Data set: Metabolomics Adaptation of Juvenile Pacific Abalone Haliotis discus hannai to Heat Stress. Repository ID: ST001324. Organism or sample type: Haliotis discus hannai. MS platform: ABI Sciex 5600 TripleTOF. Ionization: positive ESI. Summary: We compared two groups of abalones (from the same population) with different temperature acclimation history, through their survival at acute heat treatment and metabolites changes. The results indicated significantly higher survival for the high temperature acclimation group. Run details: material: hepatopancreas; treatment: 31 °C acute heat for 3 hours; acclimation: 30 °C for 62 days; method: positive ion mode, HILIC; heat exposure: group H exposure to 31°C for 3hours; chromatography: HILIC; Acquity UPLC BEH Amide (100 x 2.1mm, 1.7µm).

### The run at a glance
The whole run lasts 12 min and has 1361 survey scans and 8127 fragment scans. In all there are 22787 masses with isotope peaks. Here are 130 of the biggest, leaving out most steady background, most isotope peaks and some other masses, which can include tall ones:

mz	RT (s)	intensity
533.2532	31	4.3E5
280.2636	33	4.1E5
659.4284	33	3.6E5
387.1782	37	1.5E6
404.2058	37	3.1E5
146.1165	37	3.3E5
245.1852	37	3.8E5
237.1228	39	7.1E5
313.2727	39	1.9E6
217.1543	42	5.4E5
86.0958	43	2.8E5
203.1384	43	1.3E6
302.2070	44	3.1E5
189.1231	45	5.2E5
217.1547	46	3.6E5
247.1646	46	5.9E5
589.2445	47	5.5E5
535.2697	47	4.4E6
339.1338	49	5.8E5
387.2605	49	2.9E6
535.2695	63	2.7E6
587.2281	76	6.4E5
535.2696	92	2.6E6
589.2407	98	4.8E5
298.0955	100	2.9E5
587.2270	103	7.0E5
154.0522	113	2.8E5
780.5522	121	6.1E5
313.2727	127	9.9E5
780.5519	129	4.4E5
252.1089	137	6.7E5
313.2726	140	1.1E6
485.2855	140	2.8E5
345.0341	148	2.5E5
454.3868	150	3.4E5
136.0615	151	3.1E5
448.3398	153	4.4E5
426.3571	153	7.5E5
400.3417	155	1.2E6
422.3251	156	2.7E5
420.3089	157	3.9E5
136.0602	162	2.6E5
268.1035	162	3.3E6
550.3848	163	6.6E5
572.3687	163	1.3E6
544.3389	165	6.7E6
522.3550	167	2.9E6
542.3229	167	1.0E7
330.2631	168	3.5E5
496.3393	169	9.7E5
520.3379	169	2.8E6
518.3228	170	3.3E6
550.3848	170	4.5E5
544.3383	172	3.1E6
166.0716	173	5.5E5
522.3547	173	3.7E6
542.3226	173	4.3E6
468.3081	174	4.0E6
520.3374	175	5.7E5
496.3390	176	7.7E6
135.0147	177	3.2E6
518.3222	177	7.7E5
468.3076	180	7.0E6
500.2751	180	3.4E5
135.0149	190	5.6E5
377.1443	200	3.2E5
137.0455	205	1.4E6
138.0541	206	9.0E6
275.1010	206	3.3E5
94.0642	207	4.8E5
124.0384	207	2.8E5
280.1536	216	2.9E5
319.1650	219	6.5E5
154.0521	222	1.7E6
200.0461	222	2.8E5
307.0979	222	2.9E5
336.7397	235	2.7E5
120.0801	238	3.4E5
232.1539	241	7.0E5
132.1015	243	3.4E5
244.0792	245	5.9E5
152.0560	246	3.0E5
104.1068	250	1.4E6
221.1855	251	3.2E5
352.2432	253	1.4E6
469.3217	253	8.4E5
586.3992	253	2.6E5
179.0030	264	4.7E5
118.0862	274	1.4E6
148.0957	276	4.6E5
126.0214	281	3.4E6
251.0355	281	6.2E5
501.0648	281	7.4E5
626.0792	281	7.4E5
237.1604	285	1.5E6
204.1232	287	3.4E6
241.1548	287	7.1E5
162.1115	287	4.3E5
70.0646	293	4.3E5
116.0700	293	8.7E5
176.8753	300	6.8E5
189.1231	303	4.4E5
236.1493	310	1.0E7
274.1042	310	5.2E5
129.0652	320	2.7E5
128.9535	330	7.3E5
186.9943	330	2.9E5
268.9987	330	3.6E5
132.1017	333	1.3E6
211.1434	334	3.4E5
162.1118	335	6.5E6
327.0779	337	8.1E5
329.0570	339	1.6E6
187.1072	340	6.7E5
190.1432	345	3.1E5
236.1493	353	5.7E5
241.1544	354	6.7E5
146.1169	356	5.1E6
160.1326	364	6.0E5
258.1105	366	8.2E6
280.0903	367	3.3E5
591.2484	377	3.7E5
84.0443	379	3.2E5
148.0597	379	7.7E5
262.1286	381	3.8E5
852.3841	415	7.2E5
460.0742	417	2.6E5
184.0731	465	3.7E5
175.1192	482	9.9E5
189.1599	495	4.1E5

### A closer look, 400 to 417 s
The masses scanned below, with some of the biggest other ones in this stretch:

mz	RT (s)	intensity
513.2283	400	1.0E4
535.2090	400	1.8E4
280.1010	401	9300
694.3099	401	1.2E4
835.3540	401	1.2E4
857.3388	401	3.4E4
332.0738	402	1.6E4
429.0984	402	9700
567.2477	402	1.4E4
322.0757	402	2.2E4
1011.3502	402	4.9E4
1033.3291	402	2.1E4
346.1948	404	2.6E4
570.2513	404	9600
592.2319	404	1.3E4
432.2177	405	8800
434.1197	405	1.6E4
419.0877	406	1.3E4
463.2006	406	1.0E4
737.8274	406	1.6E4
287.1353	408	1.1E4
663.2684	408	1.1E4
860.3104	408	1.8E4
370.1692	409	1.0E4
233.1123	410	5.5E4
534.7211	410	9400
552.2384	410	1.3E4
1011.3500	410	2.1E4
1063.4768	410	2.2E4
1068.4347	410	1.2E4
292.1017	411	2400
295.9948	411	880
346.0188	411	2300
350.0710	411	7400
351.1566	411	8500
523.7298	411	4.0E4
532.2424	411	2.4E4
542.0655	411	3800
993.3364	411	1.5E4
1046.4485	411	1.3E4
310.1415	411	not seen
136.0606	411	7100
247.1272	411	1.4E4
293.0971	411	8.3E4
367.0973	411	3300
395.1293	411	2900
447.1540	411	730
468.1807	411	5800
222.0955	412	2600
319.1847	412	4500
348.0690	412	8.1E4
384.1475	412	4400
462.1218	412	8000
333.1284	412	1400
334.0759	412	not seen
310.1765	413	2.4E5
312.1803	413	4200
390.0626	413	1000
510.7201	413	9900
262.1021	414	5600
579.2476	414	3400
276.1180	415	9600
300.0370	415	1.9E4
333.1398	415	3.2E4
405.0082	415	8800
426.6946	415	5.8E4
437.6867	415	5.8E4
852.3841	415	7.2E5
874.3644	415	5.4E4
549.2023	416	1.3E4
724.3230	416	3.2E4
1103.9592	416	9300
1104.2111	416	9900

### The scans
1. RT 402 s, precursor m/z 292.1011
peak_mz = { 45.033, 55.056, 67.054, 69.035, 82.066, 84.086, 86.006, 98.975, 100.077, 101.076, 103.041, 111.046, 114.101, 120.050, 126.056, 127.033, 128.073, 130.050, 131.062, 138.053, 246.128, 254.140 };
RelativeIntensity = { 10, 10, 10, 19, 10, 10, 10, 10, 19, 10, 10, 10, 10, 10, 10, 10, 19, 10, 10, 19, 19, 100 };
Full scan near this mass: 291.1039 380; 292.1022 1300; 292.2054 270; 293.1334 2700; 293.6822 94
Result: Fragments with one fitting formula: 111.046 C6H7O2+, 69.035 C4H5O+, 45.033 C2H5O+.

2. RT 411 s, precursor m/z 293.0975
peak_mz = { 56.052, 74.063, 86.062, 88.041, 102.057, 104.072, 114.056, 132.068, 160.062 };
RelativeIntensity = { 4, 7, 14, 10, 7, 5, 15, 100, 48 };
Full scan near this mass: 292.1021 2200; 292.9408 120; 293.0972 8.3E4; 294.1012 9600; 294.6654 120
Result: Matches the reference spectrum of EDTA. Formula C10H16N2O8, ion [M+H]+, structure O=C(O)CN(CCN(CC(=O)O)CC(=O)O)CC(=O)O. Regioisomers cannot be ruled out by MS2.
Fragment ions:
160.062 C6H10NO4+ from *CCN(CC(=O)O)CC(=O)O
132.068 C5H10NO3+ (C5H7NO5 lost)
114.056 C5H8NO2+ (C5H9NO6 lost)
104.072 C4H10NO2+ (C6H7NO6 lost)
88.041 C3H6NO2+
86.062 C4H8NO+

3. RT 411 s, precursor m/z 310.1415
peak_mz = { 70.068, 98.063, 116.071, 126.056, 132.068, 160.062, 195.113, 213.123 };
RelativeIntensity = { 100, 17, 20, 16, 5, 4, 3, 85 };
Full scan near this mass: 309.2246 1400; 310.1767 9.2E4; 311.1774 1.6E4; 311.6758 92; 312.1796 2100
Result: Ion C14H20N3O5+, likely [M+H]+ of C14H19N3O5; structure open. Confidence 0.91.
Possible structures for C14H19N3O5 [M+H]+ (probability):
Gln-Tyr, NC(=O)CCC(N)C(=O)NC(Cc1ccc(O)cc1)C(=O)O, p=52%
other, p=48%
Fragment ions:
213.123 C10H17N2O3+ (C4H3NO2 lost)
160.062 C6H10NO4+ (C8H10N2O lost)
132.068 C5H10NO3+ (C9H10N2O2 lost)
126.056 C6H8NO2+ (C8H12N2O3 lost)
116.071 C5H10NO2+ (C9H10N2O3 lost)

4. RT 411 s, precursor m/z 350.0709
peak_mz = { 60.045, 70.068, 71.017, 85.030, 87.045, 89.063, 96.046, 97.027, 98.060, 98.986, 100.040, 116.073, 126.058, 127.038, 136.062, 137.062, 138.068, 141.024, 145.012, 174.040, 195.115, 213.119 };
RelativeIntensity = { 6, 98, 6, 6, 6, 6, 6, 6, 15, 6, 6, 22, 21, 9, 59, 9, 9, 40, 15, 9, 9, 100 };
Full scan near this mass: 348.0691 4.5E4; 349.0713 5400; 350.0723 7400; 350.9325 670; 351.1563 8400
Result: Fragments with one fitting formula: 126.058 C6H8NO2+, 116.073 C5H10NO2+, 100.040 C4H6NO2+, 87.045 C4H7O2+, 85.030 C4H5O2+, 60.045 C2H6NO+.

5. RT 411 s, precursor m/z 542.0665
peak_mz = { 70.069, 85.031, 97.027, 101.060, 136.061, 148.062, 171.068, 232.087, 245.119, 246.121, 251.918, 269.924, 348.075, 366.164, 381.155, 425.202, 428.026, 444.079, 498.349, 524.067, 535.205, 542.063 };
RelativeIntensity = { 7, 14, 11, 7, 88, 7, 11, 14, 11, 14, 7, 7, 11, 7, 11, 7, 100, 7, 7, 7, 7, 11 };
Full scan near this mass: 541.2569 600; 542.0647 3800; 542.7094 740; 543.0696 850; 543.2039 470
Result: Best ion formula, uncertain: C15H22N5O13P2+. Confidence 0.86.
Fragment ions:
524.067 C15H20N5O12P2+ (H2O lost)
269.924 C4H2NO9P2+
136.061 C4H10NO4+
101.060 C5H9O2+

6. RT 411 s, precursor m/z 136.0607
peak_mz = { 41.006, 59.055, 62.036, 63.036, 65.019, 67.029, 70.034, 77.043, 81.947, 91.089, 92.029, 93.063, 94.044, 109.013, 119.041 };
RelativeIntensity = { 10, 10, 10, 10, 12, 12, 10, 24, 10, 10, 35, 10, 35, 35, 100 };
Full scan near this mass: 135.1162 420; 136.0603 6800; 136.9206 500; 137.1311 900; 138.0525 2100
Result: Best ion formula, uncertain: C5H6N5+. This spectrum alone may not be enough to confirm it. Some main peaks are unassigned, so the spectrum may be mixed.

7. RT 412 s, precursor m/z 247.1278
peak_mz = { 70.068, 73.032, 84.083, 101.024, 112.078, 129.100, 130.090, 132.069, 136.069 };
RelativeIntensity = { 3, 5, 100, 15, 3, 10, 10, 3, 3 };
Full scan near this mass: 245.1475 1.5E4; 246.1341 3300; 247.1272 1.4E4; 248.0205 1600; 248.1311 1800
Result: Tentatively 6-amino-2-(3-carboxypropanoylamino)hexanoic acid, NCCCCC(NC(=O)CCC(=O)O)C(=O)O (C10H18N2O5, [M+H]+). Confidence 0.69.
Possible structures for C10H18N2O5 [M+H]+ (probability):
6-amino-2-(3-carboxypropanoylamino)hexanoic acid, NCCCCC(NC(=O)CCC(=O)O)C(=O)O, p=69%
other, p=31%
Fragment ions:
101.024 C4H5O3+ (C6H14N2O2 lost)
84.083 C5H10N+ (C5H9NO5 lost)

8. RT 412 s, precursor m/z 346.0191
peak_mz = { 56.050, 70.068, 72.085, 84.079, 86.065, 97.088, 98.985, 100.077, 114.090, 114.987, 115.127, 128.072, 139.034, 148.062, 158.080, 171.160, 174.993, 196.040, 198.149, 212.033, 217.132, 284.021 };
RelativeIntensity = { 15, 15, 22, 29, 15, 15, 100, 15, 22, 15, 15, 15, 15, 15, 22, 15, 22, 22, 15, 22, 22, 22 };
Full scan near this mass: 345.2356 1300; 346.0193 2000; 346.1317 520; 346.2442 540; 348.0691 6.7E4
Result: Fragments with one fitting formula: 56.050 C3H6N+.

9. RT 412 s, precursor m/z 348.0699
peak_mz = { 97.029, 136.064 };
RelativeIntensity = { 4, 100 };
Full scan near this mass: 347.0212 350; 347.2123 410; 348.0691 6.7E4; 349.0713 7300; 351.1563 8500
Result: Likely adenosine 5'-monophosphate, Nc1ncnc2c1ncn2C1OC(COP(=O)(O)O)C(O)C1O (C10H14N5O7P, [M+H]+). Confidence 0.77.
Possible structures for C10H14N5O7P [M+H]+ (probability):
adenosine 5'-monophosphate, Nc1ncnc2c1ncn2C1OC(COP(=O)(O)O)C(O)C1O, p=77%
2'-Adenylic acid, Nc1ncnc2c1ncn2C1OC(CO)C(O)C1OP(=O)(O)O, p=4%
3'-AMP, Nc1ncnc2c1ncn2C1OC(CO)C(OP(=O)(O)O)C1O, p=3%
other, p=16%
Fragment ions:
97.029 C5H5O2+

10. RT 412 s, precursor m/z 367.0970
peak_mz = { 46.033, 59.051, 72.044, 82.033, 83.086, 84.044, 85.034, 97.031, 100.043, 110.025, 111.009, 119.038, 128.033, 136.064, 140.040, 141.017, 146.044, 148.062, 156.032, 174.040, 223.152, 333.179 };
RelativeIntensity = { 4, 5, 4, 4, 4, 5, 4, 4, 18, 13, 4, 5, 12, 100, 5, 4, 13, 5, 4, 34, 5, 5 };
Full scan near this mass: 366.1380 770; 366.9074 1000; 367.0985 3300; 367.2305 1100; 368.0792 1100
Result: Fragments with one fitting formula: 110.025 C5H4NO2+, 59.051 C3H7O+.

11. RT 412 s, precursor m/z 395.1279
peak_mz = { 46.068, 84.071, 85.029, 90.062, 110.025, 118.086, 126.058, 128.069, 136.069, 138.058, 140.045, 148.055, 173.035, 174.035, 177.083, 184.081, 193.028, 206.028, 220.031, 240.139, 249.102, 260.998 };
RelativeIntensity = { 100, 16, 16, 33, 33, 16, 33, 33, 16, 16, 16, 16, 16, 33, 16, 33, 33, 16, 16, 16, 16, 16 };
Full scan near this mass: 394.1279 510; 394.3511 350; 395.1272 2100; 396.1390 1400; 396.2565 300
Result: Fragments with one fitting formula: 126.058 C6H8NO2+, 118.086 C5H12NO2+, 110.025 C5H4NO2+.

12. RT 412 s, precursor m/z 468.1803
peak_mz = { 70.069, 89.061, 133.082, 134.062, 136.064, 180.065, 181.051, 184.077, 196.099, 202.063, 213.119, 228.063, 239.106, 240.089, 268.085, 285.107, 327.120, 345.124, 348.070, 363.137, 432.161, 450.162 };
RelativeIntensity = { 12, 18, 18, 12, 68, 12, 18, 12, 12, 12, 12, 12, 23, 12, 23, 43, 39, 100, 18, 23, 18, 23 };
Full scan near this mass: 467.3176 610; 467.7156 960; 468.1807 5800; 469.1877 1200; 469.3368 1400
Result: Fragments with one fitting formula: 89.061 C4H9O2+. Commonly read as 89.061 (polyethylene glycol unit), though other structures fit.

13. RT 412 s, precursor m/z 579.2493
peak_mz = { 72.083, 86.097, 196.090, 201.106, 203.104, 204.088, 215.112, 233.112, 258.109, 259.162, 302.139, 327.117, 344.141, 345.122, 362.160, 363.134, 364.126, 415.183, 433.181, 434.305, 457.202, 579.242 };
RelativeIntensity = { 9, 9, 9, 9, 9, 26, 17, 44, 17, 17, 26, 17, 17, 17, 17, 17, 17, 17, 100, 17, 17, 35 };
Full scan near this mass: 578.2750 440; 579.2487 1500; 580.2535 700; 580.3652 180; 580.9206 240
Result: Fragments with one fitting formula: 86.097 C5H12N+, 72.083 C4H10N+. Ranked ion formulas (unconfirmed): C32H39N2O6S+, score 0.11.

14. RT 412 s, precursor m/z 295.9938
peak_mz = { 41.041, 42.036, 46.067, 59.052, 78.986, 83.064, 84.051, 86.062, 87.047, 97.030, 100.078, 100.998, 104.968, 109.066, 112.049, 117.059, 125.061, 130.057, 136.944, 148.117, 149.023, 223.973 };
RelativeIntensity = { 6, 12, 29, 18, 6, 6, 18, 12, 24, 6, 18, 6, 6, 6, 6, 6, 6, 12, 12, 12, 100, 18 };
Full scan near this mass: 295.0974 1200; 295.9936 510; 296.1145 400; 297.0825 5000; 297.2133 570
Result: Fragments with one fitting formula: 86.062 C4H8NO+, 46.067 C2H8N+. The spectrum may be mixed.

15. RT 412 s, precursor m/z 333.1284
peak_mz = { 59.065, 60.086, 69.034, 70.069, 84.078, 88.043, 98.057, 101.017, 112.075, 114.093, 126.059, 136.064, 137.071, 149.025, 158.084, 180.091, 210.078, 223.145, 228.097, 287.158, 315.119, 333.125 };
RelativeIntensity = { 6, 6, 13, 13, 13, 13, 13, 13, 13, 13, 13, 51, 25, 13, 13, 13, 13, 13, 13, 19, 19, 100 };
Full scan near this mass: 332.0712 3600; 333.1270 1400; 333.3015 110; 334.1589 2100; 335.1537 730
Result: Fragments with one fitting formula: 114.093 C6H12NO+.

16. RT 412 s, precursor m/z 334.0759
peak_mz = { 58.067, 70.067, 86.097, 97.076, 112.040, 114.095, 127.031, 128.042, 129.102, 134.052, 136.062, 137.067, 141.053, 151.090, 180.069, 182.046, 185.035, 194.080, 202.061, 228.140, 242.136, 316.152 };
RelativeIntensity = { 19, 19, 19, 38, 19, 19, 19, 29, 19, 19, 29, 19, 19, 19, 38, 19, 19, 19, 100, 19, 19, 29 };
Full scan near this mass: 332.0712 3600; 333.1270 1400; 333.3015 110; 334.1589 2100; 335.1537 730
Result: Fragments with one fitting formula: 112.040 C5H6NO2+, 86.097 C5H12N+, 70.067 C4H8N+, 58.067 C3H8N+. Commonly read as 86.097 (leucine or isoleucine immonium), 70.067 (proline immonium), though other structures fit.

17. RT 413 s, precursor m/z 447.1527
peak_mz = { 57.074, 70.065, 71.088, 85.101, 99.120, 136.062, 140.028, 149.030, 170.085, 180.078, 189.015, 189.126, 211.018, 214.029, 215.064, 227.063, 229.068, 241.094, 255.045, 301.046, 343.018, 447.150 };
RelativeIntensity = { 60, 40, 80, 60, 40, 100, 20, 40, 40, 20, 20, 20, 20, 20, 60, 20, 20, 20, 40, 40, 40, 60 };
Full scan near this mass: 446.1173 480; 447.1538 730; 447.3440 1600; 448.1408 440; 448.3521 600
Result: Fragments with one fitting formula: 85.101 C6H13+, 70.065 C4H8N+. Commonly read as 70.065 (proline immonium), though other structures fit. The spectrum may be mixed.

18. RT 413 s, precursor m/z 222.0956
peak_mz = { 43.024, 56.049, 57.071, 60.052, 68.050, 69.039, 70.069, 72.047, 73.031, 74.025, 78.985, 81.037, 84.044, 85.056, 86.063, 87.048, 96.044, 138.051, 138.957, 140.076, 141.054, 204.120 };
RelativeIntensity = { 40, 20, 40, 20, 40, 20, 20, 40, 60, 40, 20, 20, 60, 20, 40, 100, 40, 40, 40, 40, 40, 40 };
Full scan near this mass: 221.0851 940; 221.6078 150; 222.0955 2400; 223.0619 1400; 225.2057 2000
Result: Fragments with one fitting formula: 57.071 C4H9+, 56.049 C3H6N+.

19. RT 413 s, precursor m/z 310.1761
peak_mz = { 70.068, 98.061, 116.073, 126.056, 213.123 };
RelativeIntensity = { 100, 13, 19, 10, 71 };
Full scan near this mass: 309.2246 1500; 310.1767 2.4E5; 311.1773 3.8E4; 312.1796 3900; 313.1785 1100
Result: Ion C15H24N3O4+, likely [M+H]+ of C15H23N3O4; structure open. Confidence 0.75.
Possible structures for C15H23N3O4 [M+H]+ (probability):
Pro-Pro-Pro, O=C(O)C1CCCN1C(=O)C1CCCN1C(=O)C1CCCN1, p=29%
CC=C(NC(=O)C1CCCN1C(=O)C1CCCN1)C(=O)OC (in silico), p=4%
other, p=67%
Fragment ions:
213.123 C10H17N2O3+ (C5H7NO lost)
126.056 C6H8NO2+ (C9H16N2O2 lost)
116.073 C5H10NO2+ (C10H14N2O2 lost)
98.061 C5H8NO+

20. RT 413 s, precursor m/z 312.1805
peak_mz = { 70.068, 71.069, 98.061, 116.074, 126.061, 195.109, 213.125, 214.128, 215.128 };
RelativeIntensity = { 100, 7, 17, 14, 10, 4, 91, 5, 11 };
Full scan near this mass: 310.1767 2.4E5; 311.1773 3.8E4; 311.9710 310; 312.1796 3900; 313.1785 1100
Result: Best ion formula, uncertain: C15H24N3O4+. What was isolated is the M+2 isotope of that ion.

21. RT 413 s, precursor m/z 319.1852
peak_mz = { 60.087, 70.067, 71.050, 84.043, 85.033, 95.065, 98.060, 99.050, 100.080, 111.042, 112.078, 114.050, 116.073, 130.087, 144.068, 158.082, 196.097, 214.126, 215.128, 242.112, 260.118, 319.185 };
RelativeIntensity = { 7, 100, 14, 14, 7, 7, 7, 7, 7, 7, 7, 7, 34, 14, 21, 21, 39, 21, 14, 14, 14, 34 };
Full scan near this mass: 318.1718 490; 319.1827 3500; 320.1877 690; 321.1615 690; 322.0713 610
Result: Fragments with one fitting formula: 116.073 C5H10NO2+, 70.067 C4H8N+. Commonly read as 70.067 (proline immonium), though other structures fit. Ranked ion formulas (unconfirmed): C14H27N2O6+, score 0.28.

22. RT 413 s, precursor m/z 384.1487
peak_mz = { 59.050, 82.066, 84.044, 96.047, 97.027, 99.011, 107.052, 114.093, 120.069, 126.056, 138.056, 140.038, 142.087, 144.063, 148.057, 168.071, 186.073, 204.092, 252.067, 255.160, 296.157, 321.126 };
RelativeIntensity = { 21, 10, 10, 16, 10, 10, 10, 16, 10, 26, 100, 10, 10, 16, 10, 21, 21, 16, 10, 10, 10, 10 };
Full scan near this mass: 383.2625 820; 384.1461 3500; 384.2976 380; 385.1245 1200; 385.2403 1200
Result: Ion C14H26NO11+, likely [M+H]+ of C14H25NO11; structure open. Confidence 0.82.
Possible structures for C14H25NO11 [M+H]+ (probability):
GlcNAcbeta1-3Galbeta, CC(=O)NC1C(OC2C(O)C(O)OC(CO)C2O)OC(CO)C(O)C1O, p=14%
beta-GalNAc-(1->4)-Gal, CC(=O)NC1C(OC2C(CO)OC(O)C(O)C2O)OC(CO)C(O)C1O, p=11%
beta-Galf-(1->4)-GlcpNAc, CC(=O)NC1C(O)OC(CO)C(OC2OC(C(O)CO)C(O)C2O)C1O, p=5%
beta-Galp-(1->6)-GlcNAcp, CC(=O)NC1C(O)OC(COC2OC(CO)C(O)C(O)C2O)C(O)C1O, p=5%
beta-GalpNAc-(1->2)-Galp, CC(=O)NC1C(OC2C(O)OC(CO)C(O)C2O)OC(CO)C(O)C1O, p=4%
other, p=61%
Fragment ions:
142.087 C7H12NO2+
138.056 C7H8NO2+
126.056 C6H8NO2+
114.093 C6H12NO+
84.044 C4H6NO+
82.066 C5H8N+
59.050 C3H7O+

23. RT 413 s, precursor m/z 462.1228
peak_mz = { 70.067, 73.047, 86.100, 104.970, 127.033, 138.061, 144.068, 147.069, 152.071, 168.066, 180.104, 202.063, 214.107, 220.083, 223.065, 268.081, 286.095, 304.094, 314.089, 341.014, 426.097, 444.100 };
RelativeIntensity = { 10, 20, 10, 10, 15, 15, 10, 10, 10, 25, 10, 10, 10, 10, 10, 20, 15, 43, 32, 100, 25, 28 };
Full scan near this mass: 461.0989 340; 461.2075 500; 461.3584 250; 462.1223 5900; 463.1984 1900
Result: Neutral losses: C6H8O6 to 286.095. Fragments with one fitting formula: 70.067 C4H8N+.

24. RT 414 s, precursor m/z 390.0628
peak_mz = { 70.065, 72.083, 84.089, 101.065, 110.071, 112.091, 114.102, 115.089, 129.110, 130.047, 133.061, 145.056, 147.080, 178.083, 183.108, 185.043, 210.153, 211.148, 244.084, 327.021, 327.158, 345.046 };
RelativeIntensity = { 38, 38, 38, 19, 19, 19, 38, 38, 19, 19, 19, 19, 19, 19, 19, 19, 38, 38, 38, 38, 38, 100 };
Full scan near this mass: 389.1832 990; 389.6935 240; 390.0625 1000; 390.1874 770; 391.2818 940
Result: Neutral losses: CH3NO to 345.046. Fragments with one fitting formula: 114.102 C5H12N3+, 72.083 C4H10N+, 70.065 C4H8N+. Commonly read as 70.065 (proline immonium), though other structures fit. The spectrum may be mixed.

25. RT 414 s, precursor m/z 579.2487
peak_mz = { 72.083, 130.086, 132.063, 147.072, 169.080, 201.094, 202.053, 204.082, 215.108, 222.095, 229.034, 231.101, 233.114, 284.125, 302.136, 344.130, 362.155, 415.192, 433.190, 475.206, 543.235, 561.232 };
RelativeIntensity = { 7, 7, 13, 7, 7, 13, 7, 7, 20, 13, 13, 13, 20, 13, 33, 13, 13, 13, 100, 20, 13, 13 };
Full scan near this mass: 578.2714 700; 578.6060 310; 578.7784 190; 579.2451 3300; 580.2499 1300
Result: Neutral losses: 2 H2O to 543.235. Fragments with one fitting formula: 72.083 C4H10N+.

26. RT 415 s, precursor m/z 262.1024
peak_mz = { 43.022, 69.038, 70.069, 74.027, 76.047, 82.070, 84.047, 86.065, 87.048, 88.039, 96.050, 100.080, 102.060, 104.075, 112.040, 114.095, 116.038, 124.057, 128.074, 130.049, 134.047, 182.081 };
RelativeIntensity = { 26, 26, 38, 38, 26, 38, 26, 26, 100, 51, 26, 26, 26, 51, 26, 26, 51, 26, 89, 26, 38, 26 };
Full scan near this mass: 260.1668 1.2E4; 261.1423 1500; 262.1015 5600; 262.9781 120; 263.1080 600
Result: Fragments with one fitting formula: 112.040 C5H6NO2+, 88.039 C3H6NO2+.

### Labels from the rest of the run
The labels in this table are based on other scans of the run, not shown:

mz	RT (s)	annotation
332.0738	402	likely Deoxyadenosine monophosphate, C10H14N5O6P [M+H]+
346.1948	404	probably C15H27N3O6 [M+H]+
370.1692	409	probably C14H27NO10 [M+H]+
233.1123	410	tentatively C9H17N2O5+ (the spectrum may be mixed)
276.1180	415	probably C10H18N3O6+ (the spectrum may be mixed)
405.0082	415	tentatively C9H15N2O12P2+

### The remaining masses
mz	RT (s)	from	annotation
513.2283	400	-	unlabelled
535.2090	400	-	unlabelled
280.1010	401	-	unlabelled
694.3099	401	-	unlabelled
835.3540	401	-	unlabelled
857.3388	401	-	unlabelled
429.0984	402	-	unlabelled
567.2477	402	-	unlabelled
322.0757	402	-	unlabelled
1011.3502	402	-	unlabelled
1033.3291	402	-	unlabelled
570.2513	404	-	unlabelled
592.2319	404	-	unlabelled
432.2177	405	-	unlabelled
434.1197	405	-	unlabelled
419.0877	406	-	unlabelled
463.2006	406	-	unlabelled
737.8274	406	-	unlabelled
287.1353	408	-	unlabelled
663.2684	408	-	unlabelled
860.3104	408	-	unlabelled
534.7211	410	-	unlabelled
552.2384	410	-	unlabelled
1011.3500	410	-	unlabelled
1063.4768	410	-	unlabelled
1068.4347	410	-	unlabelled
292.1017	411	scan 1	unlabelled
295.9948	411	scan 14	unlabelled
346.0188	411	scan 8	unlabelled
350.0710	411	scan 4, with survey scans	probably an isotope peak of 348.0690
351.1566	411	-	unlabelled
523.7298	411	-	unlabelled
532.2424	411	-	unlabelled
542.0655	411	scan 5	tentatively C15H22N5O13P2+
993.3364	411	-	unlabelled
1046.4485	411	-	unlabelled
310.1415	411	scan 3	probably C14H19N3O5 [M+H]+ (not in the survey scan, so doubtful)
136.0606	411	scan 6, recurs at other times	tentatively C5H6N5+ (the spectrum may be mixed) (perhaps background, or a peak's tail)
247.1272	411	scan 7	tentatively 6-amino-2-(3-carboxypropanoylamino)hexanoic acid, C10H18N2O5 [M+H]+
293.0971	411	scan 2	putatively EDTA, C10H16N2O8 [M+H]+, usually a lab contaminant
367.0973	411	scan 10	unlabelled
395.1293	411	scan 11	unlabelled
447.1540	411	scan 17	unlabelled
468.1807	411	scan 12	unlabelled
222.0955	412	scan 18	unlabelled
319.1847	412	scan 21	unlabelled
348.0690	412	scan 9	likely adenosine 5'-monophosphate, C10H14N5O7P [M+H]+
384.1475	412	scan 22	probably C14H25NO11 [M+H]+
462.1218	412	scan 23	unlabelled
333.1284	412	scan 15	unlabelled
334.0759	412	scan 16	unlabelled
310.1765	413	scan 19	probably C15H23N3O4 [M+H]+
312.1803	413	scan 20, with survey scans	probably an isotope peak of 310.1765
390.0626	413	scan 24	unlabelled
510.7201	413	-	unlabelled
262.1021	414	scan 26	unlabelled
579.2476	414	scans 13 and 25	unlabelled
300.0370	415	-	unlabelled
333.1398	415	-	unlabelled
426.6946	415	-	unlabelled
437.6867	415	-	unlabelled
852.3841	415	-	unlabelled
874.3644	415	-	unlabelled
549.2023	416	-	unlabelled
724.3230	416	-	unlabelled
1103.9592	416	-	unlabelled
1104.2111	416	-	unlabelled